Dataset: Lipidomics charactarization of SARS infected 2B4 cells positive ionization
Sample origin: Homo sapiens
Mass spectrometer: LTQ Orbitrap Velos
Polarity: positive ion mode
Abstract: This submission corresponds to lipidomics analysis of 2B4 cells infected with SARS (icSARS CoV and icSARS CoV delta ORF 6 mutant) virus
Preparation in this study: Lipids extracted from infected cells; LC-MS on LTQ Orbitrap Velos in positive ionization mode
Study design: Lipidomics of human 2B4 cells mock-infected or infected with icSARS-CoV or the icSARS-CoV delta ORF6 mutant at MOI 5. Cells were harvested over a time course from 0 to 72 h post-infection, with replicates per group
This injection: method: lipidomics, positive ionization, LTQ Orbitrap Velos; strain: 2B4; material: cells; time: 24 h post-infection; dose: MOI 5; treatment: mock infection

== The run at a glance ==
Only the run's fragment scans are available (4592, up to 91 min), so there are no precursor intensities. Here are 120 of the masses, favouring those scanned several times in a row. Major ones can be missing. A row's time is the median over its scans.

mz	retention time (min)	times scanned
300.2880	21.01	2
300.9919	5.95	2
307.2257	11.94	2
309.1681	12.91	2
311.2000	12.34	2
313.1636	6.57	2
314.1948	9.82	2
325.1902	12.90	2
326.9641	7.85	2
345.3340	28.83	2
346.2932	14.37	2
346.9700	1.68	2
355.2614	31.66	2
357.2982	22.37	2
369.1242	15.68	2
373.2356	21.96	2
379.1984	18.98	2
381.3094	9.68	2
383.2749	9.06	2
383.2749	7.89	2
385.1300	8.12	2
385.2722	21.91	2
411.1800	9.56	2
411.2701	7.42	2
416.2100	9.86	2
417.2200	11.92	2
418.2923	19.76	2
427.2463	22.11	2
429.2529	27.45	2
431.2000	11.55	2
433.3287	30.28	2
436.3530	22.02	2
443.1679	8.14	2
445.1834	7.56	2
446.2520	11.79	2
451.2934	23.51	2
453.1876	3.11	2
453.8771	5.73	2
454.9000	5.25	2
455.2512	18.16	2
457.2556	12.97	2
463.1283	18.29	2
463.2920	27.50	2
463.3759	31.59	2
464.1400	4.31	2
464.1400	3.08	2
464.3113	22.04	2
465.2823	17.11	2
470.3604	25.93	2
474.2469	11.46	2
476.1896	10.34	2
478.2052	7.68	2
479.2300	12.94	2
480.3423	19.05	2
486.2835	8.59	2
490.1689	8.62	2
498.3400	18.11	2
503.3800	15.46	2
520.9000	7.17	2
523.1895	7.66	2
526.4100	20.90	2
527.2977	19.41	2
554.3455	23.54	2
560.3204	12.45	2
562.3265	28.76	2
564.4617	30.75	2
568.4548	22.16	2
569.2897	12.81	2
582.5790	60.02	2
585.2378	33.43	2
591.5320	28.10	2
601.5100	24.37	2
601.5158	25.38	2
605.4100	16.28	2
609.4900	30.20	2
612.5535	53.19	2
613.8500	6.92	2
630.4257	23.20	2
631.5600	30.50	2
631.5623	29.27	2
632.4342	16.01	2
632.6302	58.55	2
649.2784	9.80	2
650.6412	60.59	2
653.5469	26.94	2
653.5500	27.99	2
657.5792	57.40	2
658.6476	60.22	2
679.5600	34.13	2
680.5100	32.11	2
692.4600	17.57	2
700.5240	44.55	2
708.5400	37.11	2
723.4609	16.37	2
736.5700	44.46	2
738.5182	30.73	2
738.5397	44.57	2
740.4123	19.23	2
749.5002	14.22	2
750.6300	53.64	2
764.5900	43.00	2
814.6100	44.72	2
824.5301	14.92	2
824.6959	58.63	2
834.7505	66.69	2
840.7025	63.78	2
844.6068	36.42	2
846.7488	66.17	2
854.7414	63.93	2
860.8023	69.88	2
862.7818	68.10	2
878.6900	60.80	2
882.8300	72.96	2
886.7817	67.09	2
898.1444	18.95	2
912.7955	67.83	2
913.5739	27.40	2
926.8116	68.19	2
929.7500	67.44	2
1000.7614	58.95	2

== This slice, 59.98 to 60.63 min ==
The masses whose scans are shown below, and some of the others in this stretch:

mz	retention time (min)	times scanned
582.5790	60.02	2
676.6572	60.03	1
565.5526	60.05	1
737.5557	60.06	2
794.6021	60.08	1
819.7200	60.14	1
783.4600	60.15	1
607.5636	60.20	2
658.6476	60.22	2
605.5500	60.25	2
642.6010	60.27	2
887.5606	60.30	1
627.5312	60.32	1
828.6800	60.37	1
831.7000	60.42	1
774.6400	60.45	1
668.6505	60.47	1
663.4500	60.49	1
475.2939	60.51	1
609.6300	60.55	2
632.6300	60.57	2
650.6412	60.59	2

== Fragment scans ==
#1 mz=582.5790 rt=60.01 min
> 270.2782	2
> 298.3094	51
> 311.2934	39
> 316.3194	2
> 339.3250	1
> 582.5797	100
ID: The ion is C37H76NO3+.
Peaks: 298.3094 C19H40NO+; 311.2934 C20H39O2+; 582.5797 precursor

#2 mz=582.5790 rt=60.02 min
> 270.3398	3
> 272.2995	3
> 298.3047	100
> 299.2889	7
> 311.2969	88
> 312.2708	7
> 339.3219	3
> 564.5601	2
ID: Best ion formula, uncertain: C37H76NO3+. A better scan would help confirm this.

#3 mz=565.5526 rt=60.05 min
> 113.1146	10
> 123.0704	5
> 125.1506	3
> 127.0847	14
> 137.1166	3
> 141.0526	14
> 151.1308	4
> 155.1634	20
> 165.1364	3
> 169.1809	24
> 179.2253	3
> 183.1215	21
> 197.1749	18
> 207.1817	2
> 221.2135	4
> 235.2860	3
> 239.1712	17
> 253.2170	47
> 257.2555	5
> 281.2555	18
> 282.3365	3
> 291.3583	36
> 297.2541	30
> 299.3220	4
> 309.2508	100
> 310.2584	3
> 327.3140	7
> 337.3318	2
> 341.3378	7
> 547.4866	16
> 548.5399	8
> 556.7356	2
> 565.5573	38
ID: Best ion formula, uncertain: C37H73O3+. Another ion of the same compound would help confirm this. Some main peaks are unassigned, so the spectrum may be mixed.

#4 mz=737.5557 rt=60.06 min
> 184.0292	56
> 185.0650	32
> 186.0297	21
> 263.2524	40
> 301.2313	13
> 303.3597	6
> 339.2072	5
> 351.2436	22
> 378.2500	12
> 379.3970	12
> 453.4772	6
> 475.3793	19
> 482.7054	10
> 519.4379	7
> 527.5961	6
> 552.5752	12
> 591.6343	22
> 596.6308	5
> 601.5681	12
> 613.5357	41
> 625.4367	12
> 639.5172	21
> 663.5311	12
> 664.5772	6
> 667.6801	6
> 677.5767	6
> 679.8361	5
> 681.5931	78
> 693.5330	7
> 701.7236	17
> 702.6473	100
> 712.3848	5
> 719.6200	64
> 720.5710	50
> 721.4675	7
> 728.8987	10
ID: Best ion formula, uncertain: C42H78N2O6P+. A better scan would help confirm this.

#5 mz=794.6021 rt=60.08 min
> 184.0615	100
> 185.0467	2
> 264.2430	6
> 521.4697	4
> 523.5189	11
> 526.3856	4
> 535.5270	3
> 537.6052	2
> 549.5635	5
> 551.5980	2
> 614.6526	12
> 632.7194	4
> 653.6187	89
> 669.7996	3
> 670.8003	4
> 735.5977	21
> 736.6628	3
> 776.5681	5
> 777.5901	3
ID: Best ion formula, uncertain: C46H85NO7P+.

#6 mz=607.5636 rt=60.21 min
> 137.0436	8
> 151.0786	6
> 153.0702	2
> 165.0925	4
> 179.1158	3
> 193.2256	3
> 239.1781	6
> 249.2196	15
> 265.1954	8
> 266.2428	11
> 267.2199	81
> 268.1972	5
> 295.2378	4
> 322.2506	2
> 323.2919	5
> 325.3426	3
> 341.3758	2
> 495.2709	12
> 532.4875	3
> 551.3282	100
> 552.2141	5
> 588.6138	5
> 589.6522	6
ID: The ion is C39H75O4+. A better scan would help confirm this.

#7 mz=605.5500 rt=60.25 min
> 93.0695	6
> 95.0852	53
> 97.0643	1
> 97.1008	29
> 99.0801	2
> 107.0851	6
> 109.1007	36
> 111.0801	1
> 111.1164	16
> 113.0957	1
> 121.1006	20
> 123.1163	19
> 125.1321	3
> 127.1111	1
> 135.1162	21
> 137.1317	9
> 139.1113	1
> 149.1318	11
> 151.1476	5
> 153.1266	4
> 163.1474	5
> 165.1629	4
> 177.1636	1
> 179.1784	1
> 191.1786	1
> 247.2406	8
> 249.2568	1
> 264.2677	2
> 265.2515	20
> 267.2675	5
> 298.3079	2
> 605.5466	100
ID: The ion is C39H73O4+.
Peaks: 93.0695 C7H9+; 95.0852 C7H11+; 97.1008 C7H13+; 107.0851 C8H11+; 109.1007 C8H13+; 111.1164 C8H15+; 121.1006 C9H13+; 123.1163 C9H15+; 125.1321 C9H17+; 135.1162 C10H15+; 137.1317 C10H17+; 149.1318 C11H17+; 151.1476 C11H19+; 153.1266 C10H17O+; 163.1474 C12H19+; 165.1629 C12H21+; 247.2406 C18H31+; 265.2515 C18H33O+; 267.2675 C18H35O+; 605.5466 precursor

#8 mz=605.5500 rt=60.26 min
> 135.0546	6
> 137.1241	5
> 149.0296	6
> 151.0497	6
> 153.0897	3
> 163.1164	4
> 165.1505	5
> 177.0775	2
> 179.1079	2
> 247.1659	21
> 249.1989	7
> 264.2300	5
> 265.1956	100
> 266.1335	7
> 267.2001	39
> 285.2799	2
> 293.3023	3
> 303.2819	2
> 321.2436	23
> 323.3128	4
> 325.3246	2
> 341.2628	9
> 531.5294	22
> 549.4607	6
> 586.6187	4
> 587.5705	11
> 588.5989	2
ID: The ion is C39H73O4+. A better scan would help confirm this.

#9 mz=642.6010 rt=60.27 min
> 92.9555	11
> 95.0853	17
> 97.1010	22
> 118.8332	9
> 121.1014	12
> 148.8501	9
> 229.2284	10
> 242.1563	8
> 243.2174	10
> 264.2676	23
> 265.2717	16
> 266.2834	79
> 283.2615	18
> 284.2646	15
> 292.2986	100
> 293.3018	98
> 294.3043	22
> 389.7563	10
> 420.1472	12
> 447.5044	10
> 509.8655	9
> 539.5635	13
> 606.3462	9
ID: The ion is C39H80NO5+.
Peaks: 95.0853 C7H11+; 97.1010 C7H13+; 121.1014 C9H13+; 264.2676 C18H34N+; 266.2834 C18H36N+; 283.2615 C18H35O2+; 292.2986 C20H38N+

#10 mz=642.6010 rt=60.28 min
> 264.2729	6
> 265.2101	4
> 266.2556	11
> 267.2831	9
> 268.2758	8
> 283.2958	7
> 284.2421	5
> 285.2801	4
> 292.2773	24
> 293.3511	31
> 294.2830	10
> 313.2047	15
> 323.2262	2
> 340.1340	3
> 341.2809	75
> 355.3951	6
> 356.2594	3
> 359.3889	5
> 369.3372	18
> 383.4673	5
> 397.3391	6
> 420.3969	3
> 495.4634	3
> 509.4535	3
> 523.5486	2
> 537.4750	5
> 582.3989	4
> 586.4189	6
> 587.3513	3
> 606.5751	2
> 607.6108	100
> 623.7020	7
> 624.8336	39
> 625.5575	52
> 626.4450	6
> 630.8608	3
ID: Best ion formula, uncertain: C39H80NO5+.

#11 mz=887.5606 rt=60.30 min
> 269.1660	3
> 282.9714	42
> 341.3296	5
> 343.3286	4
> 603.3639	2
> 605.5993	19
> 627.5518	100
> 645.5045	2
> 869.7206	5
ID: Probably PI 38:4, C47H83O13P, as [M+H]+. A better scan would help confirm this.
Peaks: 605.5993 C44H77+; 627.5518 C38H75O6+

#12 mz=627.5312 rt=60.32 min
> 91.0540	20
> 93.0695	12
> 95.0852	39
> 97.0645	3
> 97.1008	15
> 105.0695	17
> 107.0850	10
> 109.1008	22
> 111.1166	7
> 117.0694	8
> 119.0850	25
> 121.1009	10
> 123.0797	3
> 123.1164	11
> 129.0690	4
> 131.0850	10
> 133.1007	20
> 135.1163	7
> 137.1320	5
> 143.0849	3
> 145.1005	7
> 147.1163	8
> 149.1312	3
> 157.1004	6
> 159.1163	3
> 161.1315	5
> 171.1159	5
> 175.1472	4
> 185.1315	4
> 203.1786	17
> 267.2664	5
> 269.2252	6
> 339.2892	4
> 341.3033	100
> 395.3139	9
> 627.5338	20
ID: Likely formula C41H72O5 ([M+H-H2O]+, ion C41H71O4+). Class: Glycerolipids.
Peaks: 91.0540 C7H7+; 93.0695 C7H9+; 95.0852 C7H11+; 97.1008 C7H13+; 105.0695 C8H9+; 107.0850 C8H11+; 109.1008 C8H13+; 111.1166 C8H15+; 117.0694 C9H9+; 119.0850 C9H11+; 121.1009 C9H13+; 123.1164 C9H15+; 131.0850 C10H11+; 133.1007 C10H13+; 135.1163 C10H15+; 137.1320 C10H17+; 145.1005 C11H13+; 147.1163 C11H15+; 157.1004 C12H13+; 161.1315 C12H17+; 171.1159 C13H15+; 175.1472 C13H19+; 203.1786 C15H23+; 267.2664 C18H35O+; 269.2252 C20H29+; 339.2892 C21H39O3+; 341.3033 C21H41O3+; 395.3139 C24H43O4+; 627.5338 precursor

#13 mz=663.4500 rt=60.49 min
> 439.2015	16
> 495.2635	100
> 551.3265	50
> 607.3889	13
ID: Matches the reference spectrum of Tris(2,4-di-tert-butylphenyl)phosphate. Formula C42H63O4P, ion [M+H]+, structure CC(C)(C)c1ccc(OP(=O)(Oc2ccc(C(C)(C)C)cc2C(C)(C)C)Oc2ccc(C(C)(C)C)cc2C(C)(C)C)c(C(C)(C)C)c1. Belongs to Organic acids and derivatives / Organic phosphoric acids and derivatives.
Peaks: 439.2015 C26H32O4P+; 495.2635 C30H40O4P+ (loss of C12H24); 551.3265 C34H48O4P+ (loss of C8H16); 607.3889 C38H56O4P+ (loss of C4H8)

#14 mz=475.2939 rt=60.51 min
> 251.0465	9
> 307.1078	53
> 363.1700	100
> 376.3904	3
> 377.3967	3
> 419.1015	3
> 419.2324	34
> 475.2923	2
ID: Likely formula C28H43O4P ([M+H]+, ion C28H44O4P+). Class: Organic phosphoric acids and derivatives.
Possible structures for C28H43O4P [M+H]+ (probability): 0.36 bis(2,4-ditert-butylphenyl) hydrogen phosphate, CC(C)(C)c1ccc(OP(=O)(O)Oc2ccc(C(C)(C)C)cc2C(C)(C)C)c(C(C)(C)C)c1; 0.64 something else
Peaks: 251.0465 C12H12O4P+; 307.1078 C16H20O4P+ (loss of C12H24); 363.1700 C20H28O4P+ (loss of C8H16); 419.2324 C24H36O4P+ (loss of C4H8); 475.2923 precursor

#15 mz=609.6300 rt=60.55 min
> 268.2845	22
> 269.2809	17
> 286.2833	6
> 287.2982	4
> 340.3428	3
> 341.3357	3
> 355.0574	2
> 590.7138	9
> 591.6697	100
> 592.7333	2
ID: Reads as inorganic or metal-containing ion. A better scan would help confirm this.

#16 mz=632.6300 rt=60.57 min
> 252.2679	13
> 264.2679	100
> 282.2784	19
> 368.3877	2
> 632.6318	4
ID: The ion is C42H82NO2+. Class: Sphingolipids.
Peaks: 252.2679 C17H34N+; 264.2679 C18H34N+; 282.2784 C18H36NO+; 632.6318 precursor

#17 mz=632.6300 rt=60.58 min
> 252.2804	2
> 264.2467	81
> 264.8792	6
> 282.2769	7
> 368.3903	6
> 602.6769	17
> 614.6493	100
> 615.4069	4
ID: The ion is C42H82NO2+. A better scan would help confirm this. Some main peaks are unassigned, so the spectrum may be mixed.

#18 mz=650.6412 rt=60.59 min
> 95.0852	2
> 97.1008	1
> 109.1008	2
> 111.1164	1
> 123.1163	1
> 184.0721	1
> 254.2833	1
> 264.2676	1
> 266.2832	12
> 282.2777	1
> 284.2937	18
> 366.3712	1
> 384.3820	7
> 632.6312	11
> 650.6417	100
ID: The ion is C42H84NO3+.
Peaks: 95.0852 C7H11+; 97.1008 C7H13+; 109.1008 C8H13+; 111.1164 C8H15+; 123.1163 C9H15+; 254.2833 C17H36N+; 264.2676 C18H34N+; 266.2832 C18H36N+; 284.2937 C18H38NO+; 366.3712 C24H48NO+; 384.3820 C24H50NO2+; 632.6312 C42H82NO2+ (loss of H2O); 650.6417 precursor

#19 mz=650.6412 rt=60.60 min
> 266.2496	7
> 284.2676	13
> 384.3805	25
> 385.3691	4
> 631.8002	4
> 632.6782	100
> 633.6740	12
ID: Best ion formula, uncertain: C42H84NO3+.

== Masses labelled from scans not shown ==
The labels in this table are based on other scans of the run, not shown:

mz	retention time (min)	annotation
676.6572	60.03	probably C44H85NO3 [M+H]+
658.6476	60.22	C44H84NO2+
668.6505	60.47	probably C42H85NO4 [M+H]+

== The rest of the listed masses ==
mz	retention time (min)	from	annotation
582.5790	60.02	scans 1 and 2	C37H76NO3+
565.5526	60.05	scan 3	tentatively C37H73O3+ (the spectrum may be mixed)
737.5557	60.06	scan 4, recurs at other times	tentatively C42H78N2O6P+ (perhaps background, or a peak's tail)
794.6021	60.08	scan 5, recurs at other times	tentatively C46H85NO7P+ (perhaps background, or a peak's tail)
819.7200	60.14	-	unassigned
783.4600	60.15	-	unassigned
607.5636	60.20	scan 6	probably C39H75O4+
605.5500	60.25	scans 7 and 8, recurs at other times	C39H73O4+ (perhaps background, or a peak's tail)
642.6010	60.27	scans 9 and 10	C39H80NO5+
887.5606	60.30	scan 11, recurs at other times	likely PI 38:4, C47H83O13P [M+H]+ (perhaps background, or a peak's tail)
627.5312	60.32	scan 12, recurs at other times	probably C41H72O5 [M+H-H2O]+ (perhaps background, or a peak's tail)
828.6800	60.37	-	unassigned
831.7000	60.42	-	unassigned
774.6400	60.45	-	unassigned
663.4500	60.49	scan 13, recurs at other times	putatively Tris(2,4-di-tert-butylphenyl)phosphate, C42H63O4P [M+H]+, usually a lab contaminant (perhaps background, or a peak's tail)
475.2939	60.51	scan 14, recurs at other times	probably C28H43O4P [M+H]+ (perhaps background, or a peak's tail)
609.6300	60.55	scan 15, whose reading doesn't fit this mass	unassigned
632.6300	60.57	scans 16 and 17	C42H82NO2+
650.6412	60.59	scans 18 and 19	C42H84NO3+